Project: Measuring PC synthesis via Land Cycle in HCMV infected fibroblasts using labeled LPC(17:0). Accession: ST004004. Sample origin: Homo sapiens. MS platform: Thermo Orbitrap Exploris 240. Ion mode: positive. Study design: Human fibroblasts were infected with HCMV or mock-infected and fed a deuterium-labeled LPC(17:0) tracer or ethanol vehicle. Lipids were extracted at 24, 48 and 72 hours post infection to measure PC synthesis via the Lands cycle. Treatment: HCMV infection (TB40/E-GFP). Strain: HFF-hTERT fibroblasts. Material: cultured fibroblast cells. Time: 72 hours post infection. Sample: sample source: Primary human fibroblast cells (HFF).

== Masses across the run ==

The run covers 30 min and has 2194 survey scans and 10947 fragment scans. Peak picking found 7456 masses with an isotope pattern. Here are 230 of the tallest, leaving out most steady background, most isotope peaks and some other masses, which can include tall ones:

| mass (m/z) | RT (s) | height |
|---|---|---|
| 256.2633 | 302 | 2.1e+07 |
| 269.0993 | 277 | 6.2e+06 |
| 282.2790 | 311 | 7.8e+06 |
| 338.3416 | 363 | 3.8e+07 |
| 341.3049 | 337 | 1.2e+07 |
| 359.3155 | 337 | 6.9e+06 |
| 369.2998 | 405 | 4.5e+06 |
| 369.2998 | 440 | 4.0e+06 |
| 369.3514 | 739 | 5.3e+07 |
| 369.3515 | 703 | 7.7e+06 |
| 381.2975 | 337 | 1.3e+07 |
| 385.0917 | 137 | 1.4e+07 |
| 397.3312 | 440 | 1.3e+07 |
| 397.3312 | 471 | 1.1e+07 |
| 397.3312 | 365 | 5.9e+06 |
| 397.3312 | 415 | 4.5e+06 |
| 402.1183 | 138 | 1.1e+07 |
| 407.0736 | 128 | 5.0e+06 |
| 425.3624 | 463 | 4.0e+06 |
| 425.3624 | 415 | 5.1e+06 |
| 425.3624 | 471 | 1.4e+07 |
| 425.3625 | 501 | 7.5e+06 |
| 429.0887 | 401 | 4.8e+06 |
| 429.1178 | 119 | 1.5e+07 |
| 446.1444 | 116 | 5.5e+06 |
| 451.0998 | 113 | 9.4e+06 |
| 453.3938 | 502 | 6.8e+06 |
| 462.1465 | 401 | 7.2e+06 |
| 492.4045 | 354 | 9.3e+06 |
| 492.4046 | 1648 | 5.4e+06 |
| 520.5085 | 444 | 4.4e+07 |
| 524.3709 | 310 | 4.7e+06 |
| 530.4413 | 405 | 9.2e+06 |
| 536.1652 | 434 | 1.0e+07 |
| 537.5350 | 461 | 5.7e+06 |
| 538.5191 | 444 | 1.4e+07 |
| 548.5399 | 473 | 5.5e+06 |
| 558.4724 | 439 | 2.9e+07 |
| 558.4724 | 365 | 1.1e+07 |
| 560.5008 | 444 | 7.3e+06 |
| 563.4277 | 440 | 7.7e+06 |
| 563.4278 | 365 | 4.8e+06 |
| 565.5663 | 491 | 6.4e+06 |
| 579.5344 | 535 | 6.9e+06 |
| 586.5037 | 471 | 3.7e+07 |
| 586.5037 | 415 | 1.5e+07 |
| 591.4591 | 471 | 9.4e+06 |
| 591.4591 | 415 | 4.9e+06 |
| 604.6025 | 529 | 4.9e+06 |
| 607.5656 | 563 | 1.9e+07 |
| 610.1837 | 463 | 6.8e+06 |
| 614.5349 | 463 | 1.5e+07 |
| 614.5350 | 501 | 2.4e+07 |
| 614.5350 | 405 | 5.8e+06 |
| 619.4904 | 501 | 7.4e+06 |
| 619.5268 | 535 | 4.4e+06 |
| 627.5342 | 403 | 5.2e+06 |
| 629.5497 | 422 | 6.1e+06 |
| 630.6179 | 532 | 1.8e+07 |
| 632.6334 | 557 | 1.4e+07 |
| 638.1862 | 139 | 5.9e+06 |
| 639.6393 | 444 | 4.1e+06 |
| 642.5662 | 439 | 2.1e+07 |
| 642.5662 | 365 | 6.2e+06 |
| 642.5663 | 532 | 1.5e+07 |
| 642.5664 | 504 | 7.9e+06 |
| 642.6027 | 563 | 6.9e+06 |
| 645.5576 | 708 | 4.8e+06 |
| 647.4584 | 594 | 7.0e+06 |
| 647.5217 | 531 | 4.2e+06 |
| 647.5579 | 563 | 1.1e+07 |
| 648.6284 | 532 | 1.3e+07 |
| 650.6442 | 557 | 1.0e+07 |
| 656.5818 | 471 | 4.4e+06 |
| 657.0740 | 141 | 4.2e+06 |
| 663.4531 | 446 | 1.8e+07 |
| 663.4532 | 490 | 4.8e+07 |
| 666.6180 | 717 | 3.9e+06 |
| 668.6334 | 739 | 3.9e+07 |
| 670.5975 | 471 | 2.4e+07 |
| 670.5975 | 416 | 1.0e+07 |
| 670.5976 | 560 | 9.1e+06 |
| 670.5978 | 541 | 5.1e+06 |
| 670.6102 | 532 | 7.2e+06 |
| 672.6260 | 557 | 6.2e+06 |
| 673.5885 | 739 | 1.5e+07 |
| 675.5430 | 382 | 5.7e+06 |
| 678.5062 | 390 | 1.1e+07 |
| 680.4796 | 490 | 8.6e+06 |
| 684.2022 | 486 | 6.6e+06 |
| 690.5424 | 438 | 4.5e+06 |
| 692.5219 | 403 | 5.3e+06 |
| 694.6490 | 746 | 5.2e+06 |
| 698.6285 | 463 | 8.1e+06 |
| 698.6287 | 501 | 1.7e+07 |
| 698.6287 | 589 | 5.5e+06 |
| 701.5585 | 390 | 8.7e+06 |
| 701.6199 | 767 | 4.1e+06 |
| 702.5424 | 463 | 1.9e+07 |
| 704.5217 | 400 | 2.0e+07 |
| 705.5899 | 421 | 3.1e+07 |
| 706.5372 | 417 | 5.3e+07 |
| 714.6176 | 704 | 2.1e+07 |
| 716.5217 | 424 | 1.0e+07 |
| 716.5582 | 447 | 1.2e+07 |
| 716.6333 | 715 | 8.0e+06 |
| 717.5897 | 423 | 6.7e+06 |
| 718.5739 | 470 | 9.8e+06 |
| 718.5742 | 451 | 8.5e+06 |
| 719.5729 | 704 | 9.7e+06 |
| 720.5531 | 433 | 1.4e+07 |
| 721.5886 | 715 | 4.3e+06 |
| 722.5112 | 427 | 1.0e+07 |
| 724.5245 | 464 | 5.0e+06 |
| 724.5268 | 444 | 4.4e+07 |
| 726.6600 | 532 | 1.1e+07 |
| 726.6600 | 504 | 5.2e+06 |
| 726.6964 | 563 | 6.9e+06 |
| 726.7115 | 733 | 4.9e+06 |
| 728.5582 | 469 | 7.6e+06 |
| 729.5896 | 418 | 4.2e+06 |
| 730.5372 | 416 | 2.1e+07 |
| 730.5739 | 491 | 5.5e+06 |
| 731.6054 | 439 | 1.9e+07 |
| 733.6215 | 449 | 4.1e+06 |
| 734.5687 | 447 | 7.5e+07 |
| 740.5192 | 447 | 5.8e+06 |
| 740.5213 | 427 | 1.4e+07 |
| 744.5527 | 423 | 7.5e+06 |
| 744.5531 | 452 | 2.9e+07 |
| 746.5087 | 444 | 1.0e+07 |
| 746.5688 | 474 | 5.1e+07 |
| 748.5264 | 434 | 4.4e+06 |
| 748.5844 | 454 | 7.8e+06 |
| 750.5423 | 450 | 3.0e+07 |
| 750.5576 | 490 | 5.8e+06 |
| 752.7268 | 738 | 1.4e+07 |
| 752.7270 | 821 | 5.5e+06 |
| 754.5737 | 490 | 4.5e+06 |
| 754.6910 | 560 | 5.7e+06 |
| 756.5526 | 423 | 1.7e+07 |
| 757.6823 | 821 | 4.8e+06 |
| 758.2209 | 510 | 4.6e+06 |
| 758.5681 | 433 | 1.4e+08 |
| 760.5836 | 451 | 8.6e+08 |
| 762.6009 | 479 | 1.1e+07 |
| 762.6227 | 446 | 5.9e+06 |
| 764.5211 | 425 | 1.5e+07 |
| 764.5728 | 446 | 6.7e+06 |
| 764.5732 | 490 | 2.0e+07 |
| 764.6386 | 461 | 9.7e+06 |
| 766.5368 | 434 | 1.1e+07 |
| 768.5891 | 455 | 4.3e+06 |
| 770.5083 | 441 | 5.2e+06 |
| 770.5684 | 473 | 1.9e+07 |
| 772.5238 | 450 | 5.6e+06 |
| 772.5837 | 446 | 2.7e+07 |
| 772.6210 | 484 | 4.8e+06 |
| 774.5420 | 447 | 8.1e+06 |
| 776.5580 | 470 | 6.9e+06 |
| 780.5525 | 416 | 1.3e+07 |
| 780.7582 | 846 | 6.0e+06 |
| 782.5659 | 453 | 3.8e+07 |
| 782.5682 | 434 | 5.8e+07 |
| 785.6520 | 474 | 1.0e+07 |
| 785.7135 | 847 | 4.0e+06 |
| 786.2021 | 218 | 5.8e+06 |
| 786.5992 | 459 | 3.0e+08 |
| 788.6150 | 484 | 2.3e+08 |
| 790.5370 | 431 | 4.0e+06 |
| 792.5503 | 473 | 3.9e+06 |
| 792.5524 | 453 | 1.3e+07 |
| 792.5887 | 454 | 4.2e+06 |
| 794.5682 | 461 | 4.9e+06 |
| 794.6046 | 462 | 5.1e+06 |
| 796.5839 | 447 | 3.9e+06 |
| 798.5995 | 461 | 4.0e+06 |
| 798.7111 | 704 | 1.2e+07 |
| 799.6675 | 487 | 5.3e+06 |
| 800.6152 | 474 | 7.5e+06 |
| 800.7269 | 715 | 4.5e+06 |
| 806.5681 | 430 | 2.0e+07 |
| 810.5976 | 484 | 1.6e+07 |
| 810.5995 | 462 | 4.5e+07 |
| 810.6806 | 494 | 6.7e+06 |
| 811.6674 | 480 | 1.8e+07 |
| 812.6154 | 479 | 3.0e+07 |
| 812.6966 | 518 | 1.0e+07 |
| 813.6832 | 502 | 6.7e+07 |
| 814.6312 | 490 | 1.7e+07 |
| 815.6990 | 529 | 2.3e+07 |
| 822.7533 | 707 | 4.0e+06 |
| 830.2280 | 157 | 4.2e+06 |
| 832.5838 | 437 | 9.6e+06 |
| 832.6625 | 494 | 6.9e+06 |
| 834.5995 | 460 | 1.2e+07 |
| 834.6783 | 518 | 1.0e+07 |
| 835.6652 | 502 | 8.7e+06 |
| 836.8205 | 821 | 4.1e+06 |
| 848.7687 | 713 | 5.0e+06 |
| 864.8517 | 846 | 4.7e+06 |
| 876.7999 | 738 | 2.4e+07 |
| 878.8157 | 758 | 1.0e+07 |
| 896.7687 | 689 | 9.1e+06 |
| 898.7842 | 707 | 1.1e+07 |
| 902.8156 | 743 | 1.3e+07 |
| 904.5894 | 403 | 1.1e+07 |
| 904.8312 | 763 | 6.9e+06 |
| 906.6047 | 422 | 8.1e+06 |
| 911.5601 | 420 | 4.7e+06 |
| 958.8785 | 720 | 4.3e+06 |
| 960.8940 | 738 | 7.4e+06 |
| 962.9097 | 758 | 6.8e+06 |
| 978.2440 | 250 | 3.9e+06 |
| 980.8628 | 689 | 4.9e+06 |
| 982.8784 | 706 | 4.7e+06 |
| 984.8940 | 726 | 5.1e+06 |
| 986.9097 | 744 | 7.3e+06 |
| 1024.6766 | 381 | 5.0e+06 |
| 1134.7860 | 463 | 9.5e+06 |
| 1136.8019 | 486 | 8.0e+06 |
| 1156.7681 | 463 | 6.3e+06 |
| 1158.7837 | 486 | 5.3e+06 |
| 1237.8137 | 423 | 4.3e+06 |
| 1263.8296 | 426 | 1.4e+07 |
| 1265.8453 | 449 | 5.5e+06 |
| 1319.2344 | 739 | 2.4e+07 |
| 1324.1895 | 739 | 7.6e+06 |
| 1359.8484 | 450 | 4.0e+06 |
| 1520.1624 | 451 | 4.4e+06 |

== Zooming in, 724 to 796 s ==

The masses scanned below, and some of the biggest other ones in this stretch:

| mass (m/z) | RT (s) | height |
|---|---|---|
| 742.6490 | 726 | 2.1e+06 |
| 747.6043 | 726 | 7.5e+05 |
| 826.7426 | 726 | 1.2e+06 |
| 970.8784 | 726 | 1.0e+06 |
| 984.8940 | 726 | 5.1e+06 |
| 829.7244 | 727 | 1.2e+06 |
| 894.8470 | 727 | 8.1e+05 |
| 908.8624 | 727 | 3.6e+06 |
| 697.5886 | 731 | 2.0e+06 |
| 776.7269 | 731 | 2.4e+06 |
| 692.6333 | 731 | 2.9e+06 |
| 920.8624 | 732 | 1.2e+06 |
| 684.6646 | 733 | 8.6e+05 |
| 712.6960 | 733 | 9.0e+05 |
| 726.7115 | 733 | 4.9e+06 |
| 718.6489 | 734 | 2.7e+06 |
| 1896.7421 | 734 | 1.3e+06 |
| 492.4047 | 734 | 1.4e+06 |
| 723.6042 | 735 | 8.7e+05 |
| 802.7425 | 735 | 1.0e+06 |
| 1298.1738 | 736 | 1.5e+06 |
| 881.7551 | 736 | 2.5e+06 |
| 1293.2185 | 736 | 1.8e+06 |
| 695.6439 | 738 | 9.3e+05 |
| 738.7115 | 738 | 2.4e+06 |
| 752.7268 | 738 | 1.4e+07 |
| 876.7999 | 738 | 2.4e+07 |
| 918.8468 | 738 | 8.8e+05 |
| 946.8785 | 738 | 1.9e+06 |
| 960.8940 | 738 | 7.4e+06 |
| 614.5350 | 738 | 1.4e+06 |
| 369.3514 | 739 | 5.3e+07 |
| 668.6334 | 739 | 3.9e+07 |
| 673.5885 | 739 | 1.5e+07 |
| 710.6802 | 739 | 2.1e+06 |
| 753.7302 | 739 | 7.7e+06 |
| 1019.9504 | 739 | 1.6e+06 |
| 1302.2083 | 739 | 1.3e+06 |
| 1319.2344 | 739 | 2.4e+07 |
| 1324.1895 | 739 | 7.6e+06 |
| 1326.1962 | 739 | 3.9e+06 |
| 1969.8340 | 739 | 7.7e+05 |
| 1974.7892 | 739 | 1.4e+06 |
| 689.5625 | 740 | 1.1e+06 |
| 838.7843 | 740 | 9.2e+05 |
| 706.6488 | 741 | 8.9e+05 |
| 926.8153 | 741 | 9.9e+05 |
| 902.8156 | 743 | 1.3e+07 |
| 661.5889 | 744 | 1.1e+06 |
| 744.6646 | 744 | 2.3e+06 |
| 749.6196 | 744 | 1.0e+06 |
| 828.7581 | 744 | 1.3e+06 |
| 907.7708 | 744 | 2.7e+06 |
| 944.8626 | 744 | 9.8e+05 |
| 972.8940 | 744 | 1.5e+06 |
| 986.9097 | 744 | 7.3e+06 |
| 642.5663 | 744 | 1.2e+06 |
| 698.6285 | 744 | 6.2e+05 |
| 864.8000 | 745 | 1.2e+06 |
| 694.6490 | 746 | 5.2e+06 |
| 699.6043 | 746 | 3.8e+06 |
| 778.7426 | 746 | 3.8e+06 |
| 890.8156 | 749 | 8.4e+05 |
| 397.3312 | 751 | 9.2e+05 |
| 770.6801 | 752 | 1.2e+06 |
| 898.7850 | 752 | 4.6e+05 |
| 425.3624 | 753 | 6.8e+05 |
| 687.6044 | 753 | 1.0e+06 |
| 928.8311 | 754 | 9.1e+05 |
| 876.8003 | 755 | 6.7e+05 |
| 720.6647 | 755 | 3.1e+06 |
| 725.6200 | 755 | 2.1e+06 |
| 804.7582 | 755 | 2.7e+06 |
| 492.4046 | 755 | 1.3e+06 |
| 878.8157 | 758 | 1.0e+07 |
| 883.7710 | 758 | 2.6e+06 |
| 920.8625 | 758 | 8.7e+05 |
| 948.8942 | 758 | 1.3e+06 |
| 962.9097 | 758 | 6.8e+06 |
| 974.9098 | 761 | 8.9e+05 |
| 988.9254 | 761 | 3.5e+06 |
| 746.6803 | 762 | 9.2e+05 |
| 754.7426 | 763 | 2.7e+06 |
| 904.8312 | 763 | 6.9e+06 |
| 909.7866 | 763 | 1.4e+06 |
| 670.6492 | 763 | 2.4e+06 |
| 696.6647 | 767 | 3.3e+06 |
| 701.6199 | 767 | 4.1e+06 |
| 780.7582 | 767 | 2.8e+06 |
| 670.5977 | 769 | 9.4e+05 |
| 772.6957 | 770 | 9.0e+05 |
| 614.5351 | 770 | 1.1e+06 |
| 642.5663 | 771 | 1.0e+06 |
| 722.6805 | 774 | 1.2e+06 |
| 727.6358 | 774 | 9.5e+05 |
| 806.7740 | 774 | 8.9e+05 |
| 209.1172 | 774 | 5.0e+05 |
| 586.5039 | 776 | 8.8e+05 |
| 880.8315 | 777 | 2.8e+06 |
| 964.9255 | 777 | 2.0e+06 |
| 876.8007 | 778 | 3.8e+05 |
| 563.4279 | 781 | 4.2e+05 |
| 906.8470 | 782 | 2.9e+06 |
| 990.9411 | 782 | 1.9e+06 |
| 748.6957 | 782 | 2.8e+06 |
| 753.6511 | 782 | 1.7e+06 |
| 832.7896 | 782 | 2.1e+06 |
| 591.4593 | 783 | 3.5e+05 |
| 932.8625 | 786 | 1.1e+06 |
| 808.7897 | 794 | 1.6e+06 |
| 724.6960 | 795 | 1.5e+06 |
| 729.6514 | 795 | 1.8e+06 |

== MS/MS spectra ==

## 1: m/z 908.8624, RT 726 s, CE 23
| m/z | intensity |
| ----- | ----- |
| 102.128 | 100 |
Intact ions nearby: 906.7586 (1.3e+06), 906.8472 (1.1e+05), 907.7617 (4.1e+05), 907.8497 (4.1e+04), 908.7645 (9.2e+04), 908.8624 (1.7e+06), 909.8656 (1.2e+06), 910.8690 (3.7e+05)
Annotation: The ion is C57H114NO6+.

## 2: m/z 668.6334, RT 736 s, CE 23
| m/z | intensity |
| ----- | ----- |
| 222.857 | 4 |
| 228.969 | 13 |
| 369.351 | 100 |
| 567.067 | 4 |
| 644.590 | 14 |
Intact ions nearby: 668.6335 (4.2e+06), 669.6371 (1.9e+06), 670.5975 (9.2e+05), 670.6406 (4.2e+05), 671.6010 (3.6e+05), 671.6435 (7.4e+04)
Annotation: Fragments are those of a cholesteryl ester. Mass fits CE 18:1, C45H78O2, as [M+NH4]+.
Assigned peaks: 369.351: C27H45+

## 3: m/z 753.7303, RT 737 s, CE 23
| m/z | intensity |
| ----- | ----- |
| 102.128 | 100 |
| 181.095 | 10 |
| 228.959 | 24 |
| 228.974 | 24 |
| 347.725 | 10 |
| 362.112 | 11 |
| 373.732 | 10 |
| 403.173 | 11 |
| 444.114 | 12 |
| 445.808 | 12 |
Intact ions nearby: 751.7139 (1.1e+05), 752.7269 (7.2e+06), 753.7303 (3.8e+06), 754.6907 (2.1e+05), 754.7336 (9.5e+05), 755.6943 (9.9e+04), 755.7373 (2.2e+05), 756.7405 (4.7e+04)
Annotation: Best ion formula, uncertain: C51H94NO2+. What was isolated is the M+1 isotope of that ion.

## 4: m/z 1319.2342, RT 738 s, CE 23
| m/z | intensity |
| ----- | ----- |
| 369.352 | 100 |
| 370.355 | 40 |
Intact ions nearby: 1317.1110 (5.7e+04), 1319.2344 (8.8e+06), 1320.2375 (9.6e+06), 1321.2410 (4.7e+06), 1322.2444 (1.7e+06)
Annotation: Appears at about the same time as scan 2, and the two masses fit one molecule, C45H78O2, as [M+NH4]+ there and [2M+NH4]+ here. Lipid CE 18:1 (C45H78O2, [2M+NH4]+); chains and positions are not fixed. This ion alone may not settle the call.
Assigned peaks: 369.352: C27H45+

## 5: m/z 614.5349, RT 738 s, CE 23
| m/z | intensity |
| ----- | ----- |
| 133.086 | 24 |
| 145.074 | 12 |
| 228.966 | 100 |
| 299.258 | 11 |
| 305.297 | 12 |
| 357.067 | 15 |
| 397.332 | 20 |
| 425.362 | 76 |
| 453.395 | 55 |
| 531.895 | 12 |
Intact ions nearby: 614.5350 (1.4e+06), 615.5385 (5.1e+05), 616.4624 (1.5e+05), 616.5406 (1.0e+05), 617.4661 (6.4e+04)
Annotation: The ion is C36H72NO6+.
Assigned peaks: 299.258: C18H35O3+ | 397.332: C24H45O4+ | 425.362: C26H49O4+ | 453.395: C28H53O4+

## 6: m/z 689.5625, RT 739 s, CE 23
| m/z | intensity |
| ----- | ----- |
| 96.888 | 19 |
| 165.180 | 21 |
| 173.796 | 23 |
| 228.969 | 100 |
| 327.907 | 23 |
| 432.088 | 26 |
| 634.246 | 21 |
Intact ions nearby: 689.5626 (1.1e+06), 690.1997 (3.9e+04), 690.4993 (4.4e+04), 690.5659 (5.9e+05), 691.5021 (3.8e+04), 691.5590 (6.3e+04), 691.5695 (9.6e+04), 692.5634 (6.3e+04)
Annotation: Comes out with scan 2, and together they fit one molecule, C45H78O2, as [M+NH4]+ there and [M+K]+ here. The ion is then C45H78KO2+.

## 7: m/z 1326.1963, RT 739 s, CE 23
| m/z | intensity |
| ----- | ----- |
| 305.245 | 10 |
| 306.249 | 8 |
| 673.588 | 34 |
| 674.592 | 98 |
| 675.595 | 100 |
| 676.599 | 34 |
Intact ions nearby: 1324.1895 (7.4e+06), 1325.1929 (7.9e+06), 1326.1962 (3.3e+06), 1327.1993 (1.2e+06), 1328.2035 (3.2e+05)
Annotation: Best ion formula, uncertain: C90H156NaO4+. What was isolated is the M+2 isotope of that ion.

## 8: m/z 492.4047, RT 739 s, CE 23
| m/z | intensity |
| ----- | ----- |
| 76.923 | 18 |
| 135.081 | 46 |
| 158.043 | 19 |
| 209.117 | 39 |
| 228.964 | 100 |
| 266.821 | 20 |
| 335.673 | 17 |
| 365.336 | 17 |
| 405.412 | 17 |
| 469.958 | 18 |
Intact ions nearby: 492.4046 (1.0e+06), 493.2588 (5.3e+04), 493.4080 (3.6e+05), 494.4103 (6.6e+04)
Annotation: Best ion formula, uncertain: C30H54NO4+. This scan alone may not settle the call. Much of the strong signal is not assigned to this ion.

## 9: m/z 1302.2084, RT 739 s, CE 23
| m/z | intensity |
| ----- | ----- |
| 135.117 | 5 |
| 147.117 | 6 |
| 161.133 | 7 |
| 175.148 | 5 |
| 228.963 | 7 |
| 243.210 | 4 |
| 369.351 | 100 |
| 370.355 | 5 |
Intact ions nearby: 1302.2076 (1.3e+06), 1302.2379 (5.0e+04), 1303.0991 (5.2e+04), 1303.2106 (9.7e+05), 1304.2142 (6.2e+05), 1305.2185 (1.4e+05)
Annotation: Comes out with scan 2, and together they fit one molecule, C45H78O2, as [M+NH4]+ there and [2M+H]+ here. The ion is then C90H157O4+.
Assigned peaks: 135.117: C10H15+ | 147.117: C11H15+ | 161.133: C12H17+ | 175.148: C13H19+ | 243.210: C18H27+ | 369.351: C27H45+

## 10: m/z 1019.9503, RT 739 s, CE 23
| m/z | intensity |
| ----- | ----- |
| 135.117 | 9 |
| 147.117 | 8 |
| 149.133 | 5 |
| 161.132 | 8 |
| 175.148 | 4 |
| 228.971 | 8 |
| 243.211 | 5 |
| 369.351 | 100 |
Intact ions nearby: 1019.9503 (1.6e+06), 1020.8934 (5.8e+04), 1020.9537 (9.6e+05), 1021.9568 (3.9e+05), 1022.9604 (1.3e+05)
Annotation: Unassigned.

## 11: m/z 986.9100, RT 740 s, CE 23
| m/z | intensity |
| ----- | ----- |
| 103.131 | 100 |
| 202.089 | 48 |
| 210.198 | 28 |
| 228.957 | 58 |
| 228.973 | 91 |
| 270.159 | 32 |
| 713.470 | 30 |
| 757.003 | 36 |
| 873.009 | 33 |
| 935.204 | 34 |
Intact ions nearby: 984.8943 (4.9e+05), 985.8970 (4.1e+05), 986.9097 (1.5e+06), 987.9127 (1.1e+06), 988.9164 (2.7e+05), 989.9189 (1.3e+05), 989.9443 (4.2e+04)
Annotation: Best ion formula, uncertain: C63H120NO6+. Much of the strong signal is not assigned to this ion.

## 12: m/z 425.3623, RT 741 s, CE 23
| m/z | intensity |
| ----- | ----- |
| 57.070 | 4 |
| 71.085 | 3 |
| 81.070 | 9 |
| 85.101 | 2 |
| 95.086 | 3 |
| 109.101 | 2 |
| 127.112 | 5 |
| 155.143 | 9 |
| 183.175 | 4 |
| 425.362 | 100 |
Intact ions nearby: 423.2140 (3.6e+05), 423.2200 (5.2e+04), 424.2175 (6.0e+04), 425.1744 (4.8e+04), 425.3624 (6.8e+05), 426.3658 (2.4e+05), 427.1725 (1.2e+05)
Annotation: The ion is C26H49O4+. Possibly formed in the source.
Assigned peaks: 57.070: C4H9+ | 71.085: C5H11+ | 81.070: C6H9+ | 85.101: C6H13+ | 95.086: C7H11+ | 109.101: C8H13+ | 127.112: C8H15O+ | 155.143: C10H19O+ | 183.175: C12H23O+ | 425.362: precursor

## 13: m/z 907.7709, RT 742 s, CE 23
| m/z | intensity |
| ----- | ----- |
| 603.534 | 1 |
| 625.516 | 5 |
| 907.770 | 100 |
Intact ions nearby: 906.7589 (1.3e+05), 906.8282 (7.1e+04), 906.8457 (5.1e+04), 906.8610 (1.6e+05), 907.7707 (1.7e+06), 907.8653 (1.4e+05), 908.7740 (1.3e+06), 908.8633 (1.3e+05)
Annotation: Best ion formula, uncertain: C57H104NaO6+.
Assigned peaks: 625.516: C39H70NaO4+ | 907.770: precursor

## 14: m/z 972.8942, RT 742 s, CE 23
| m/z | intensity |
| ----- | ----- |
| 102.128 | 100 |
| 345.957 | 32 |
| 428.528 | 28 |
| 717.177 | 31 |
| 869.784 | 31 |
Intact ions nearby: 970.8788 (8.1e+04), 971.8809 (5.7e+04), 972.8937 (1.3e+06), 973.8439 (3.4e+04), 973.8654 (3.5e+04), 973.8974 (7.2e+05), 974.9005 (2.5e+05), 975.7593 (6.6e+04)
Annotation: Best ion formula, uncertain: C62H118NO6+.
Assigned peaks: 869.784: C56H103NO5+•

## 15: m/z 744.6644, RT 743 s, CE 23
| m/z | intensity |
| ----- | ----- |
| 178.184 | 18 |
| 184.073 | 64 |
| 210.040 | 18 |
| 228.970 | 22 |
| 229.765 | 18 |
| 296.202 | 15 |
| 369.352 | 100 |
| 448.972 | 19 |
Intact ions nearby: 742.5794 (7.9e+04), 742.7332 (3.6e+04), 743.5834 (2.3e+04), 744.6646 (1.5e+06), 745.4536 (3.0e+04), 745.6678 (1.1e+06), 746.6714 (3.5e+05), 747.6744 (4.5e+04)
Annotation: cholesteryl ester; CE 24:5; C51H82O2; [M+NH4]+. The chain is known only by its carbons and double bonds.
Assigned peaks: 369.352: C27H45+

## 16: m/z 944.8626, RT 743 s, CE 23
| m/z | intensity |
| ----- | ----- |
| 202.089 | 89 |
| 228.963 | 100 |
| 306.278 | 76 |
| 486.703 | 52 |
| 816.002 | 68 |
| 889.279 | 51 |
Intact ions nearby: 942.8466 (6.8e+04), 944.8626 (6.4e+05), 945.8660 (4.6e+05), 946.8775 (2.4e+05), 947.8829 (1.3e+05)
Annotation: Best ion formula, uncertain: C60H114NO6+. Much of the strong signal is not assigned to this ion.

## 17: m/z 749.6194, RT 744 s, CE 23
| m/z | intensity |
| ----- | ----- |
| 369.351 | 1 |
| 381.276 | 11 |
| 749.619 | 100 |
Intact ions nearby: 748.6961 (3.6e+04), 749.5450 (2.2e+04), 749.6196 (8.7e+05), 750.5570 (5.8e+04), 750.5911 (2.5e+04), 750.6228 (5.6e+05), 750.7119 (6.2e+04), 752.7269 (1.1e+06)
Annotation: Elutes with scan 15, and the two masses fit one molecule, C51H82O2, as [M+NH4]+ there and [M+Na]+ here. Likely the lipid CE 24:5 (C51H82O2, [M+Na]+). This ion alone may not settle the call.
Assigned peaks: 369.351: C27H45+ | 381.276: C24H38NaO2+ | 749.619: precursor

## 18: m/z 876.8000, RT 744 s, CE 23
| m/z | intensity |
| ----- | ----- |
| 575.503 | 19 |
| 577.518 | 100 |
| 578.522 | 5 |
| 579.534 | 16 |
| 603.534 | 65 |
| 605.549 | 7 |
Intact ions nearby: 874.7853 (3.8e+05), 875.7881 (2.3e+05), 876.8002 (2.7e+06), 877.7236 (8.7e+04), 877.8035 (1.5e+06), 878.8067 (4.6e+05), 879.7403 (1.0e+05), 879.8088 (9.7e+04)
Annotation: [M+NH4]+ of TG 52:2, C55H102O6 (rule-based lipid annotation).
Assigned peaks: 575.503: C37H67O4+ | 577.518: C37H69O4+ | 579.534: C37H71O4+ | 603.534: C39H71O4+ | 605.549: C39H73O4+

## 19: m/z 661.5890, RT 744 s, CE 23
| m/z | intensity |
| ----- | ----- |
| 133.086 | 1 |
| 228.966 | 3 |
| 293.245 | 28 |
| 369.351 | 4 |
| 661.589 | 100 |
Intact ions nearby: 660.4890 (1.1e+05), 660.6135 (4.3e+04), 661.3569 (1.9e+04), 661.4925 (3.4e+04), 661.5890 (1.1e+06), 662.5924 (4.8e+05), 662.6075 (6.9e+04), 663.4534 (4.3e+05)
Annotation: [M+Na]+ of C44H78O2; probably CCCCCCCCCCCCCCCCC(=O)OC1CCC2(C)C(=CCC3C2CCC2(C)C(C(C)CCCC(C)C)CCC32)C1 or a near isomer. This ion alone may not settle the call.
Assigned peaks: 293.245: C17H34NaO2+ | 369.351: C27H45+ | 661.589: precursor

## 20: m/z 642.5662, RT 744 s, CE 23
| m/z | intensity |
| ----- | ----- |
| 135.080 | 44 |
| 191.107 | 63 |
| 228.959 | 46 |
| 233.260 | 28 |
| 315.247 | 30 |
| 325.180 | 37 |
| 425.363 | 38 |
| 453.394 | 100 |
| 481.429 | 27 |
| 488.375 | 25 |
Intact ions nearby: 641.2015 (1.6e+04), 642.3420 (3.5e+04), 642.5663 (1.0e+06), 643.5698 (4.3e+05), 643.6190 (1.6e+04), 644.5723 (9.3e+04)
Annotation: Best ion formula, uncertain: C38H76NO6+.
Assigned peaks: 135.080: C9H11O+ | 191.107: C12H15O2+ | 425.363: C26H49O4+ | 453.394: C28H53O4+

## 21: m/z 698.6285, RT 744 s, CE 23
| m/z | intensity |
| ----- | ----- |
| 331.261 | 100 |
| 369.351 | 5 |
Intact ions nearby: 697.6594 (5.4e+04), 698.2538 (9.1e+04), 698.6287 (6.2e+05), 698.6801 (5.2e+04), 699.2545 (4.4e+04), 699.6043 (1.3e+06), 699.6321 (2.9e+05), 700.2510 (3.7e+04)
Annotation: Best ion formula, uncertain: C42H84NO6+. This scan alone may not settle the call.

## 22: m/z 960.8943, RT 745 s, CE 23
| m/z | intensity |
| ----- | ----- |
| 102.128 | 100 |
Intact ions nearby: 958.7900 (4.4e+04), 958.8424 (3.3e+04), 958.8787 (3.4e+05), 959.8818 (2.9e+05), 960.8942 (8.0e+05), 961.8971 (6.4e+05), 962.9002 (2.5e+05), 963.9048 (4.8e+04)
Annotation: Best ion formula, uncertain: C61H118NO6+.

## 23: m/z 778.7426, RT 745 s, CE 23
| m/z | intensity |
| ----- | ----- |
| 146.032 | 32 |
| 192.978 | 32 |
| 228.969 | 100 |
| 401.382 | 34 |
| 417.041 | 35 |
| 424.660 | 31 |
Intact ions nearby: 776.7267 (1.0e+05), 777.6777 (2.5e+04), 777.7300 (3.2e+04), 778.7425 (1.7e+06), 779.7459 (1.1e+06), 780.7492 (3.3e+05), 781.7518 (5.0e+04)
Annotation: Best ion formula, uncertain: C53H96NO2+. This scan alone may not settle the call. Much of the strong signal is not assigned to this ion.

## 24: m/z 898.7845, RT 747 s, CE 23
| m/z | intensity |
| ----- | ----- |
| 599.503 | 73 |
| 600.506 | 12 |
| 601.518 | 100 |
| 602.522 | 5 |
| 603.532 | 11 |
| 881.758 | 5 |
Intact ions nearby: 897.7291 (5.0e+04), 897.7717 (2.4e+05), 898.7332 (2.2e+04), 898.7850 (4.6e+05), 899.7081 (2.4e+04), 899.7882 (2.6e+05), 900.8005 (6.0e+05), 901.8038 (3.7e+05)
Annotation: Ion C57H104NO6+, likely [M+NH4]+ of C57H100O6; structure open. Likely class: Glycerolipids.
Assigned peaks: 599.503: C39H67O4+ | 601.518: C39H69O4+ | 881.758: C57H101O6+ loss of NH3

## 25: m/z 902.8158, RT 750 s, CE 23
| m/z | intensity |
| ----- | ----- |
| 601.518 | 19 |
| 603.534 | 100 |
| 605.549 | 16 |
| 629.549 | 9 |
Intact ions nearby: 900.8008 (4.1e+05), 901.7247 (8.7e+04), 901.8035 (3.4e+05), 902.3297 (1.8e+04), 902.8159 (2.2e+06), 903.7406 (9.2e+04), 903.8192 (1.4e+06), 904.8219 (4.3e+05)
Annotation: [M+NH4]+ of TG 54:3, C57H104O6 (rule-based lipid annotation).
Assigned peaks: 601.518: C39H69O4+ | 603.534: C39H71O4+ | 605.549: C39H73O4+ | 629.549: C41H73O4+

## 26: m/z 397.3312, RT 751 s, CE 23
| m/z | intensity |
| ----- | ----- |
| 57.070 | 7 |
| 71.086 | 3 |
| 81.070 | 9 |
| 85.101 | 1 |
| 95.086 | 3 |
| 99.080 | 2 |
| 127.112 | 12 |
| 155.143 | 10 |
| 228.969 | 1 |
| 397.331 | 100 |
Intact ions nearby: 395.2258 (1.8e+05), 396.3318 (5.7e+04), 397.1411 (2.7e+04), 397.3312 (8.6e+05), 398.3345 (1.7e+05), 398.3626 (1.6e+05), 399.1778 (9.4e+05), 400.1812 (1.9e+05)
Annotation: The ion is C24H45O4+. Likely class: Fatty Acyls.
Assigned peaks: 57.070: C4H9+ | 71.086: C5H11+ | 81.070: C6H9+ | 85.101: C6H13+ | 95.086: C7H11+ | 99.080: C6H11O+ | 127.112: C8H15O+ | 155.143: C10H19O+ | 397.331: precursor

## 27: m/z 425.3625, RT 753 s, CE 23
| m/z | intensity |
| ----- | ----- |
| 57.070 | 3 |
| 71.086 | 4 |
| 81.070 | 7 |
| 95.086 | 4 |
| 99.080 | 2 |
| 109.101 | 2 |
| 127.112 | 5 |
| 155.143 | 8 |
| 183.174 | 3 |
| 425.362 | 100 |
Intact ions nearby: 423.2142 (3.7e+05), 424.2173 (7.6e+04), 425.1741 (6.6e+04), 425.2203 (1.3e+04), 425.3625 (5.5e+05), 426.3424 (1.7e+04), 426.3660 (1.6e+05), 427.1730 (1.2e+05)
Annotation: The ion is C26H49O4+.
Assigned peaks: 57.070: C4H9+ | 71.086: C5H11+ | 81.070: C6H9+ | 95.086: C7H11+ | 99.080: C6H11O+ | 109.101: C8H13+ | 127.112: C8H15O+ | 155.143: C10H19O+ | 183.174: C12H23O+ | 425.362: precursor

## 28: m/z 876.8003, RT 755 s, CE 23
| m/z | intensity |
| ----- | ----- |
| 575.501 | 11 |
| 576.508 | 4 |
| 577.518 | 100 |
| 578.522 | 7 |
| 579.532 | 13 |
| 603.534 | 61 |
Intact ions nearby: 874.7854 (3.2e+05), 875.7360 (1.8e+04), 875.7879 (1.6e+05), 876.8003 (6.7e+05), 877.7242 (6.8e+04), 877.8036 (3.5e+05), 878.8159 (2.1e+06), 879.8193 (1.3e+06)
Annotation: Lipid: TG 52:2 (C55H102O6, [M+NH4]+).
Assigned peaks: 577.518: C37H69O4+ | 603.534: C39H71O4+

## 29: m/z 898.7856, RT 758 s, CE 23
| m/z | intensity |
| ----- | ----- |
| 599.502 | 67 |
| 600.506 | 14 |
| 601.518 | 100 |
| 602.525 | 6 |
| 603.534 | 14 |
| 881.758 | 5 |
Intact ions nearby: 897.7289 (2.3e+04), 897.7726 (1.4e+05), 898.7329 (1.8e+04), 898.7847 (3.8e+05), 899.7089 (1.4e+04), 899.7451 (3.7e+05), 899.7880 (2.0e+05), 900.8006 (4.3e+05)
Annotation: Ion C57H104NO6+, likely [M+NH4]+ of C57H100O6; structure open.
Assigned peaks: 599.502: C39H67O4+ | 601.518: C39H69O4+ | 603.534: C39H71O4+ | 881.758: C57H101O6+ loss of NH3

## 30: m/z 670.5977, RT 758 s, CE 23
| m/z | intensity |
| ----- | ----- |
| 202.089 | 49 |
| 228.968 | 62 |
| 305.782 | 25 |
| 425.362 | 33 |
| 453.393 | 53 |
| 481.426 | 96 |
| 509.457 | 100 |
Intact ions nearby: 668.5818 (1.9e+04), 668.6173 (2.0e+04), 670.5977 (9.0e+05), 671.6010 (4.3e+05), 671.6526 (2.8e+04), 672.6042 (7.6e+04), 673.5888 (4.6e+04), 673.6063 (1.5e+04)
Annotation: Ion C40H80NO6+, likely [M+NH4]+ of C40H76O6; structure open.
Assigned peaks: 425.362: C26H49O4+ | 453.393: C28H53O4+ | 481.426: C30H57O4+ | 509.457: C32H61O4+

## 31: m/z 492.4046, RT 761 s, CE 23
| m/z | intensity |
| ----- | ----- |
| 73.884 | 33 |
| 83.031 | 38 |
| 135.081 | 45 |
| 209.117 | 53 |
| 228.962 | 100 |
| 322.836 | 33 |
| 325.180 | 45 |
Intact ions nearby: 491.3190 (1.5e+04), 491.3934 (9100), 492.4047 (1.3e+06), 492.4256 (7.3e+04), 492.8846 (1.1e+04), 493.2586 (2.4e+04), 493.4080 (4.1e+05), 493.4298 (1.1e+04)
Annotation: Best ion formula, uncertain: C30H54NO4+. This scan alone may not settle the call. Much of the strong signal is not assigned to this ion.

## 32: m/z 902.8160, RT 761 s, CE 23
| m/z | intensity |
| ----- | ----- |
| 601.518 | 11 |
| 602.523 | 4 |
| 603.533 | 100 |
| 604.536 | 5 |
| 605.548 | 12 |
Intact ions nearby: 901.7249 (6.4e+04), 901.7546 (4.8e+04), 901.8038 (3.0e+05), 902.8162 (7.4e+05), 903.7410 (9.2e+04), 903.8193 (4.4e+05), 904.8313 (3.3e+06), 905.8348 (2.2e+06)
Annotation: triacylglycerol; TG 54:3; C57H104O6; [M+NH4]+.
Assigned peaks: 601.518: C39H69O4+ | 603.533: C39H71O4+

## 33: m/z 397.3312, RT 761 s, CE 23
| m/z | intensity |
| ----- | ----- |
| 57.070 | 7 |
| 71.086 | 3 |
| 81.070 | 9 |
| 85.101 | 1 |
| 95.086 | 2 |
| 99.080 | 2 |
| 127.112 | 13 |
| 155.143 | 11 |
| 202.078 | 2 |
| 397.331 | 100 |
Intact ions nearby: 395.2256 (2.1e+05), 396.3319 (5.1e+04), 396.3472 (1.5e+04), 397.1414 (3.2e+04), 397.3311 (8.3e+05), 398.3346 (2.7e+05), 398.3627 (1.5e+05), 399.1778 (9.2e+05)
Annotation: The ion is C24H45O4+. Possibly formed in the source.
Assigned peaks: 57.070: C4H9+ | 71.086: C5H11+ | 81.070: C6H9+ | 85.101: C6H13+ | 95.086: C7H11+ | 99.080: C6H11O+ | 127.112: C8H15O+ | 155.143: C10H19O+ | 397.331: precursor

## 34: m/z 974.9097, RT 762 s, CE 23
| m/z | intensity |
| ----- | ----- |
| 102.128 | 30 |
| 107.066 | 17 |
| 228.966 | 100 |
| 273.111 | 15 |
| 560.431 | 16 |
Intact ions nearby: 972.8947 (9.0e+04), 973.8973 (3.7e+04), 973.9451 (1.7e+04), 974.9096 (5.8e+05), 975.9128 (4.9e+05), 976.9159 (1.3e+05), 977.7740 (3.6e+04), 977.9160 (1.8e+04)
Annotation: Best ion formula, uncertain: C62H120NO6+.

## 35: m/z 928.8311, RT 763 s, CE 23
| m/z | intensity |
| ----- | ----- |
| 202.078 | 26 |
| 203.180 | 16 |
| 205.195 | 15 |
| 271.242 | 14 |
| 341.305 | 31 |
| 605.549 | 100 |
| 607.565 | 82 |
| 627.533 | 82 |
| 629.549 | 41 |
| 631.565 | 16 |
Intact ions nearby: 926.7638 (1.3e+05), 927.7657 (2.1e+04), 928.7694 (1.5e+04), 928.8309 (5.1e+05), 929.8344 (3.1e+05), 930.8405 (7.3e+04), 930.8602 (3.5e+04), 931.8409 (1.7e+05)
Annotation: [M+NH4]+ of TG 56:4, C59H106O6 (rule-based lipid annotation). Sum composition; the individual chains are not resolved.
Assigned peaks: 202.078: C16H10+• | 203.180: C15H23+ | 205.195: C15H25+ | 271.242: C20H31+ | 341.305: C21H41O3+ | 605.549: C39H73O4+ | 607.565: C39H75O4+ | 627.533: C41H71O4+ | 629.549: C41H73O4+ | 631.565: C41H75O4+

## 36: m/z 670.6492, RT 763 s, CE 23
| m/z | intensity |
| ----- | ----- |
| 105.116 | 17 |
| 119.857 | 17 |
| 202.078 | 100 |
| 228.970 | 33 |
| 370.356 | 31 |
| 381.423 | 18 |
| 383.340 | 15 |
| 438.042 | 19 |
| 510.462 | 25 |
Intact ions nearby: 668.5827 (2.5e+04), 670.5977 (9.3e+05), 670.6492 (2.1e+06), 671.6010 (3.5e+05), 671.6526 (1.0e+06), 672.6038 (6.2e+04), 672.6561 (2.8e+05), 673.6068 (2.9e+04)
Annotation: Best ion formula, uncertain: C45H84NO2+. Much of the strong signal is not assigned to this ion.

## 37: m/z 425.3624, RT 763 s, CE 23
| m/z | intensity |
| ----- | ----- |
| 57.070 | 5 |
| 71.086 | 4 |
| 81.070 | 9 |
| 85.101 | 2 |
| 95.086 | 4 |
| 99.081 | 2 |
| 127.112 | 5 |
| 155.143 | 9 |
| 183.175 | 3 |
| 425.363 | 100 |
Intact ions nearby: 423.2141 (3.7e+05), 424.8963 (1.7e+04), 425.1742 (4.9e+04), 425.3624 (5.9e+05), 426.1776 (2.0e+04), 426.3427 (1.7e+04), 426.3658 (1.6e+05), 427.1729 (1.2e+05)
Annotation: The ion is C26H49O4+. Possibly formed in the source.
Assigned peaks: 57.070: C4H9+ | 71.086: C5H11+ | 81.070: C6H9+ | 85.101: C6H13+ | 95.086: C7H11+ | 99.081: C6H11O+ | 127.112: C8H15O+ | 155.143: C10H19O+ | 183.175: C12H23O+ | 425.363: precursor

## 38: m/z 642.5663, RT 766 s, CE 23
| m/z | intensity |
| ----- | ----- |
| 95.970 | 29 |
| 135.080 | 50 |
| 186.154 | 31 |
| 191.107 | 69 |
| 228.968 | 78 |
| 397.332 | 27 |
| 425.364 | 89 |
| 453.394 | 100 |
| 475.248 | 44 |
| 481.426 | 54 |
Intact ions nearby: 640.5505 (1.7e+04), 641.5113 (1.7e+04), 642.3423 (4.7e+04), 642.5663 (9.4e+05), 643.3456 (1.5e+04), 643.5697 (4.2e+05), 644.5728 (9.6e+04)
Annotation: Best ion formula, uncertain: C38H76NO6+.
Assigned peaks: 135.080: C9H11O+ | 191.107: C12H15O2+ | 397.332: C24H45O4+ | 425.364: C26H49O4+ | 453.394: C28H53O4+ | 481.426: C30H57O4+

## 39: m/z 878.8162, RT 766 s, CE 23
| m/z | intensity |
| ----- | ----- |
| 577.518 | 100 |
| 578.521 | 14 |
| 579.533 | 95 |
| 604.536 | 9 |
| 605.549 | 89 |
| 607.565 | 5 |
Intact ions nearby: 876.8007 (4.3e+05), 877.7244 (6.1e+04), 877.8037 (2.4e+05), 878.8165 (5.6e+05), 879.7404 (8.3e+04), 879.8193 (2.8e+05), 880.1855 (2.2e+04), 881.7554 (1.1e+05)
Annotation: triacylglycerol; TG 52:1; C55H104O6; [M+NH4]+.
Assigned peaks: 577.518: C37H69O4+ | 579.533: C37H71O4+ | 605.549: C39H73O4+ | 607.565: C39H75O4+

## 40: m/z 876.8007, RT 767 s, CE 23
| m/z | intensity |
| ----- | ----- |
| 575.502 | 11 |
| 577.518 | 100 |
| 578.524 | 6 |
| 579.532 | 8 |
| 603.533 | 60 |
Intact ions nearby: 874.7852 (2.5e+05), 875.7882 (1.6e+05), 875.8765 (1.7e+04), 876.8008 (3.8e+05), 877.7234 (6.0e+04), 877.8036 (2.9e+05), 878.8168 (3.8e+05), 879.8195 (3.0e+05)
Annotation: Level 3: TG 52:2 | C55H102O6 | [M+NH4]+. Only the total of carbons and double bonds is known.
Assigned peaks: 575.502: C37H67O4+ | 577.518: C37H69O4+ | 603.533: C39H71O4+

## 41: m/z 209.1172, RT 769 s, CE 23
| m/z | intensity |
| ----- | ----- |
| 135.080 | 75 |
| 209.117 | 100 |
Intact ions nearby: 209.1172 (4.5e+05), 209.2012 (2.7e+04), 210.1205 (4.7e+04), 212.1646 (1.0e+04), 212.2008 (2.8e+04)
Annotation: The ion is C12H17O3+.
Assigned peaks: 135.080: C9H11O+ loss of C3H6O2 | 209.117: precursor

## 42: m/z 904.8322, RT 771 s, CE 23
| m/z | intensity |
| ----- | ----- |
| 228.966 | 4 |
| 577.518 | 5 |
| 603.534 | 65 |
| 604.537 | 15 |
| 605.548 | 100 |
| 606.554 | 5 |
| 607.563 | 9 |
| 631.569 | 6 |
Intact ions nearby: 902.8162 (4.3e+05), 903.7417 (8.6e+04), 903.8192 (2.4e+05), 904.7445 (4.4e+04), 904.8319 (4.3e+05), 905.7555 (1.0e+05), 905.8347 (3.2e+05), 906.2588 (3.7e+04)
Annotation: [M+NH4]+ of TG 54:2, C57H106O6 (rule-based lipid annotation).
Assigned peaks: 577.518: C37H69O4+ | 603.534: C39H71O4+ | 605.548: C39H73O4+

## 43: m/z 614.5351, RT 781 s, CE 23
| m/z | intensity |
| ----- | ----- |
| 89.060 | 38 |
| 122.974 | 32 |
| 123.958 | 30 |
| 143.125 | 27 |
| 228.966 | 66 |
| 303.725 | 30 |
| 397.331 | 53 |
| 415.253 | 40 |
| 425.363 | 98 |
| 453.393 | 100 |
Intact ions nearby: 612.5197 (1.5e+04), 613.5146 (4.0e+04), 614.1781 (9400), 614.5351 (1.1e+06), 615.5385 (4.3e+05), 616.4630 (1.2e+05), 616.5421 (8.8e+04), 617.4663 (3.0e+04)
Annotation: Ion C36H72NO6+, likely [M+NH4]+ of C36H68O6; structure open. Much of the strong signal is not assigned to this ion.

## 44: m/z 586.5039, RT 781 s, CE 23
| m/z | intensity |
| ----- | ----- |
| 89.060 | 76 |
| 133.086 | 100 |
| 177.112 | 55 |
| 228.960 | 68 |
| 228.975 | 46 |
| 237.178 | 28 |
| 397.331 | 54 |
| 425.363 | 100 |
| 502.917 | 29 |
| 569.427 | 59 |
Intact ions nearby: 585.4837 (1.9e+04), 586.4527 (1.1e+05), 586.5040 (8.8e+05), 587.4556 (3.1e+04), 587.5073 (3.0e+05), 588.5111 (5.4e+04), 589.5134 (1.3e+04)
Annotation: Best ion formula, uncertain: C34H68NO6+.
Assigned peaks: 397.331: C24H45O4+ | 425.363: C26H49O4+

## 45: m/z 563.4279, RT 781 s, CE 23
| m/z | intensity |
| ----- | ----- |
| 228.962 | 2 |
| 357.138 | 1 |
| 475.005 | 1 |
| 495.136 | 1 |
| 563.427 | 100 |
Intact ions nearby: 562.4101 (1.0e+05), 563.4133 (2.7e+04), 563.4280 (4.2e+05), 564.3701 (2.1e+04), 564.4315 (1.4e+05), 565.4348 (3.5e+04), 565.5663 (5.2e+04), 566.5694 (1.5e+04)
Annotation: The ion is C32H60NaO6+. This ion alone may not settle the call.

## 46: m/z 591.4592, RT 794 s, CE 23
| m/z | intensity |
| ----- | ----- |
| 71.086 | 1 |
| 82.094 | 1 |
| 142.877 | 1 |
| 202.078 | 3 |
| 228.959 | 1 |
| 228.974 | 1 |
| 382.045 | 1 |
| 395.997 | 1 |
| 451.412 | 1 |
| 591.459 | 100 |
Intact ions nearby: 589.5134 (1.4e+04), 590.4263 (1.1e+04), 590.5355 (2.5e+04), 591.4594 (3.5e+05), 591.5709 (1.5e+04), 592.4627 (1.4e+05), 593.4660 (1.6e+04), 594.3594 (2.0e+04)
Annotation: Best ion formula, uncertain: C34H64NaO6+. This scan alone may not settle the call.

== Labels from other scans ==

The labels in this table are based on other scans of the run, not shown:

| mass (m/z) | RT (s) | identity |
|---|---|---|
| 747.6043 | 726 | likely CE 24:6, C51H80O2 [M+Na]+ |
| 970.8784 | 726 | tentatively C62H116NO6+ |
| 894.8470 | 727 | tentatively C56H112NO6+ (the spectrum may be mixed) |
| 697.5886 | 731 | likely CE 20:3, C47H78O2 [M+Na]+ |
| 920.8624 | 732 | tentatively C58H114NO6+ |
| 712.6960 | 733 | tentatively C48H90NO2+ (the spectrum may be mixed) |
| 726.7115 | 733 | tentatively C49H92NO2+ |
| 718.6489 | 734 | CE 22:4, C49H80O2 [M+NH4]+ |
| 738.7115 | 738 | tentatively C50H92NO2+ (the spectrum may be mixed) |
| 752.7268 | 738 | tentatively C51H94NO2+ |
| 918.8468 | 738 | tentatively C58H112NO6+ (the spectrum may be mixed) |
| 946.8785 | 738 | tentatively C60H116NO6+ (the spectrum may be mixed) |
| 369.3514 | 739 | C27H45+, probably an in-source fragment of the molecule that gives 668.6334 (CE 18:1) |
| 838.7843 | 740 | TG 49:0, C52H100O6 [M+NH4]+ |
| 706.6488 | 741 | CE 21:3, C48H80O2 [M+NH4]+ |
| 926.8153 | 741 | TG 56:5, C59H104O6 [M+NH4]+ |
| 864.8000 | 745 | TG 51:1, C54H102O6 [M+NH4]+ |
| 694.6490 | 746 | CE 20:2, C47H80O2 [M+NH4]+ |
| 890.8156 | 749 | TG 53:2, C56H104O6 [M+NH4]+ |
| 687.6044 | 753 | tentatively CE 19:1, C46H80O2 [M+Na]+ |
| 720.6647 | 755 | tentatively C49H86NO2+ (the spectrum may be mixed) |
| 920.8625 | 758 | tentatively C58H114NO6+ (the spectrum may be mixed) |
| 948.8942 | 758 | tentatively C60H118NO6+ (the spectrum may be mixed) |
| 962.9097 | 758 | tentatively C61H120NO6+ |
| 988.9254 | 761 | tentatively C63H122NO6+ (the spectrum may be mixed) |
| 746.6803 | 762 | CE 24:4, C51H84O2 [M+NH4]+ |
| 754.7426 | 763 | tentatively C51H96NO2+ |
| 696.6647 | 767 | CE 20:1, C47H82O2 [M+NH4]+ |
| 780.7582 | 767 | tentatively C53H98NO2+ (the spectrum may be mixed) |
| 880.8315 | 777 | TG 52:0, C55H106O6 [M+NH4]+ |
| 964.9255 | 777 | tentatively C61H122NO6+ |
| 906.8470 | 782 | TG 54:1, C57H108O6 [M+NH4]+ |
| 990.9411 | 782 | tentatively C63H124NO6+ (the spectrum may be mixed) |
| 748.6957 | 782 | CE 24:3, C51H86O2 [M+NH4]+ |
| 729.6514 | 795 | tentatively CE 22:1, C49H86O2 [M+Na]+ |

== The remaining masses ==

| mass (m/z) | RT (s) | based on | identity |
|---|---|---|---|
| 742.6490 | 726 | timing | probably [M+NH4]+ of the molecule that gives 747.6043 (likely CE 24:6) |
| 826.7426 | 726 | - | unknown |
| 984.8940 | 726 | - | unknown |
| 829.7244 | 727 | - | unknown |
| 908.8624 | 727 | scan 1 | C57H114NO6+ |
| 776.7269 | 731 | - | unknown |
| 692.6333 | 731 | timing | probably [M+NH4]+ of the molecule that gives 697.5886 (likely CE 20:3) |
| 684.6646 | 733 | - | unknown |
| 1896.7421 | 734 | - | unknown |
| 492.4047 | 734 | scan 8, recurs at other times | tentatively C30H54NO4+ (the spectrum may be mixed) (perhaps background, or a peak's tail) |
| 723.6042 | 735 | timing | probably [M+Na]+ of the molecule that gives 718.6489 (CE 22:4) |
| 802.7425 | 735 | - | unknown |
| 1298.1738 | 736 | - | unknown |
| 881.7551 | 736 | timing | probably [M+Na]+ of the molecule that gives 876.7999 (TG 52:2) |
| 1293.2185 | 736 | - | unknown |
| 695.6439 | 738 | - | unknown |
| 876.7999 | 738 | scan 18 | TG 52:2, C55H102O6 [M+NH4]+ |
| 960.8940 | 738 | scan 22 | tentatively C61H118NO6+ |
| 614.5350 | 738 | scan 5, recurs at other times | C36H72NO6+ (perhaps background, or a peak's tail) |
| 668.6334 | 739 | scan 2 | CE 18:1, C45H78O2 [M+NH4]+ |
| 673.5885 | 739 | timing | probably [M+Na]+ of the molecule that gives 668.6334 (CE 18:1) |
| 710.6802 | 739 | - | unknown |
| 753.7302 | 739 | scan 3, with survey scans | probably an isotope peak of 752.7268 |
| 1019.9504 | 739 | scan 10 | unknown |
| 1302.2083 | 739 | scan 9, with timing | probably [2M+H]+ of the molecule that gives 668.6334 (CE 18:1) |
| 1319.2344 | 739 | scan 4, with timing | probably [2M+NH4]+ of the molecule that gives 668.6334 (CE 18:1) |
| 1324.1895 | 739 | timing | probably [2M+Na]+ of the molecule that gives 668.6334 (CE 18:1) |
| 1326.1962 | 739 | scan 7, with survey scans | probably an isotope peak of 1324.1895 |
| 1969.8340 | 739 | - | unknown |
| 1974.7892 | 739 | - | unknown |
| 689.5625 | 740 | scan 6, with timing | probably [M+K]+ of the molecule that gives 668.6334 (CE 18:1) |
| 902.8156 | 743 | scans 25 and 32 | TG 54:3, C57H104O6 [M+NH4]+ |
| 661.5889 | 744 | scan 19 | likely CCCCCCCCCCCCCCCCC(=O)OC1CCC2(C)C(=CCC3C2CCC2(C)C(C(C)CCCC(C)C)CCC32)C1 or an isomer, C44H78O2 [M+Na]+, often an added standard |
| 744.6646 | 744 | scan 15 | CE 24:5, C51H82O2 [M+NH4]+ |
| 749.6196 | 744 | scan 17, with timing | probably [M+Na]+ of the molecule that gives 744.6646 (CE 24:5) |
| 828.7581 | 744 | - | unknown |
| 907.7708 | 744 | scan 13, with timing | probably [M+Na]+ of the molecule that gives 902.8156 (TG 54:3) |
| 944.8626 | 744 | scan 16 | tentatively C60H114NO6+ (the spectrum may be mixed) |
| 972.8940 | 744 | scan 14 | tentatively C62H118NO6+ |
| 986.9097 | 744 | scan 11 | tentatively C63H120NO6+ (the spectrum may be mixed) |
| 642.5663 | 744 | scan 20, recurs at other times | tentatively C38H76NO6+ (perhaps background, or a peak's tail) |
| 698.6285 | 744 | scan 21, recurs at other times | tentatively C42H84NO6+ (perhaps background, or a peak's tail) |
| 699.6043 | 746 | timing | probably [M+Na]+ of the molecule that gives 694.6490 (CE 20:2) |
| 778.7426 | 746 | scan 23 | tentatively C53H96NO2+ (the spectrum may be mixed) |
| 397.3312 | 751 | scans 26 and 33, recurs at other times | C24H45O4+ (perhaps background, or a peak's tail) |
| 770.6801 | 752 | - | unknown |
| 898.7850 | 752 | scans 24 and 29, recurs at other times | probably C57H100O6 [M+NH4]+ (perhaps background, or a peak's tail) |
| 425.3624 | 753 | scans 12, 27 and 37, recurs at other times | C26H49O4+ (perhaps background, or a peak's tail) |
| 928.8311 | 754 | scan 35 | TG 56:4, C59H106O6 [M+NH4]+ |
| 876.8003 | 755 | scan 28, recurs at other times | TG 52:2, C55H102O6 [M+NH4]+ (perhaps background, or a peak's tail) |
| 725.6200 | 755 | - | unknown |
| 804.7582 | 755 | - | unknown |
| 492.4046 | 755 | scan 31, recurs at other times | tentatively C30H54NO4+ (the spectrum may be mixed) (perhaps background, or a peak's tail) |
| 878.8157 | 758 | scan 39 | TG 52:1, C55H104O6 [M+NH4]+ |
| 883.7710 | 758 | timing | probably [M+Na]+ of the molecule that gives 878.8157 (TG 52:1) |
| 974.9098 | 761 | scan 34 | tentatively C62H120NO6+ |
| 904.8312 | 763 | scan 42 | TG 54:2, C57H106O6 [M+NH4]+ |
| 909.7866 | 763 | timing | probably [M+Na]+ of the molecule that gives 904.8312 (TG 54:2) |
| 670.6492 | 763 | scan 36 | tentatively C45H84NO2+ (the spectrum may be mixed) |
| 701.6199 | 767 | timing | probably [M+Na]+ of the molecule that gives 696.6647 (CE 20:1) |
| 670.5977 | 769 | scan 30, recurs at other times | probably C40H76O6 [M+NH4]+ (perhaps background, or a peak's tail) |
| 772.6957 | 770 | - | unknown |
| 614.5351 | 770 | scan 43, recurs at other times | probably C36H68O6 [M+NH4]+ (the spectrum may be mixed) (perhaps background, or a peak's tail) |
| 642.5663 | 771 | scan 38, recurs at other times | tentatively C38H76NO6+ (perhaps background, or a peak's tail) |
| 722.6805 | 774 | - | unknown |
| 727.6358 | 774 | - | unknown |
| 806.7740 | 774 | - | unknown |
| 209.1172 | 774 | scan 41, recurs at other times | C12H17O3+ (perhaps background, or a peak's tail) |
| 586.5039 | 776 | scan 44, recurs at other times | tentatively C34H68NO6+ (perhaps background, or a peak's tail) |
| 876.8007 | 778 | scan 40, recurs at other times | TG 52:2, C55H102O6 [M+NH4]+ (perhaps background, or a peak's tail) |
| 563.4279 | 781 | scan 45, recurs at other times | probably C32H60NaO6+ (perhaps background, or a peak's tail) |
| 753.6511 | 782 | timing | probably [M+Na]+ of the molecule that gives 748.6957 (CE 24:3) |
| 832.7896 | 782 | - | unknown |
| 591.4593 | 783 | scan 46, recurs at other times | tentatively C34H64NaO6+ (perhaps background, or a peak's tail) |
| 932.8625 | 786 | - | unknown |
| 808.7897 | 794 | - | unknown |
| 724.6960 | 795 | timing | probably [M+NH4]+ of the molecule that gives 729.6514 (tentatively CE 22:1) |

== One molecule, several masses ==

- At 726 s, 2 masses probably come from one molecule, likely CE 24:6 (C51H80O2): 747.6043 [M+Na]+ and 742.6490 [M+NH4]+.
- At 731 s, 2 masses probably come from one molecule, likely CE 20:3 (C47H78O2): 697.5886 [M+Na]+ and 692.6333 [M+NH4]+.
- At 734 s, 2 masses probably come from one molecule, CE 22:4 (C49H80O2): 718.6489 [M+NH4]+ and 723.6042 [M+Na]+.
- At 738 s, 2 masses probably come from one molecule, TG 52:2 (C55H102O6): 876.7999 [M+NH4]+ and 881.7551 [M+Na]+.
- At 739 s, 7 masses probably come from one molecule, CE 18:1 (C45H78O2): 668.6334 [M+NH4]+, 673.5885 [M+Na]+, 689.5625 [M+K]+, 1302.2083 [2M+H]+, 1324.1895 [2M+Na]+, 1319.2344 [2M+NH4]+ and 369.3514 fragment.
- At 743 s, 2 masses probably come from one molecule, TG 54:3 (C57H104O6): 902.8156 [M+NH4]+ and 907.7708 [M+Na]+.
- At 744 s, 2 masses probably come from one molecule, CE 24:5 (C51H82O2): 744.6646 [M+NH4]+ and 749.6196 [M+Na]+.
- At 746 s, 2 masses probably come from one molecule, CE 20:2 (C47H80O2): 694.6490 [M+NH4]+ and 699.6043 [M+Na]+.
- At 758 s, 2 masses probably come from one molecule, TG 52:1 (C55H104O6): 878.8157 [M+NH4]+ and 883.7710 [M+Na]+.
- At 763 s, 2 masses probably come from one molecule, TG 54:2 (C57H106O6): 904.8312 [M+NH4]+ and 909.7866 [M+Na]+.
- At 767 s, 2 masses probably come from one molecule, CE 20:1 (C47H82O2): 696.6647 [M+NH4]+ and 701.6199 [M+Na]+.
- At 782 s, 2 masses probably come from one molecule, CE 24:3 (C51H86O2): 748.6957 [M+NH4]+ and 753.6511 [M+Na]+.
- At 795 s, 2 masses probably come from one molecule, tentatively CE 22:1 (C49H86O2): 729.6514 [M+Na]+ and 724.6960 [M+NH4]+.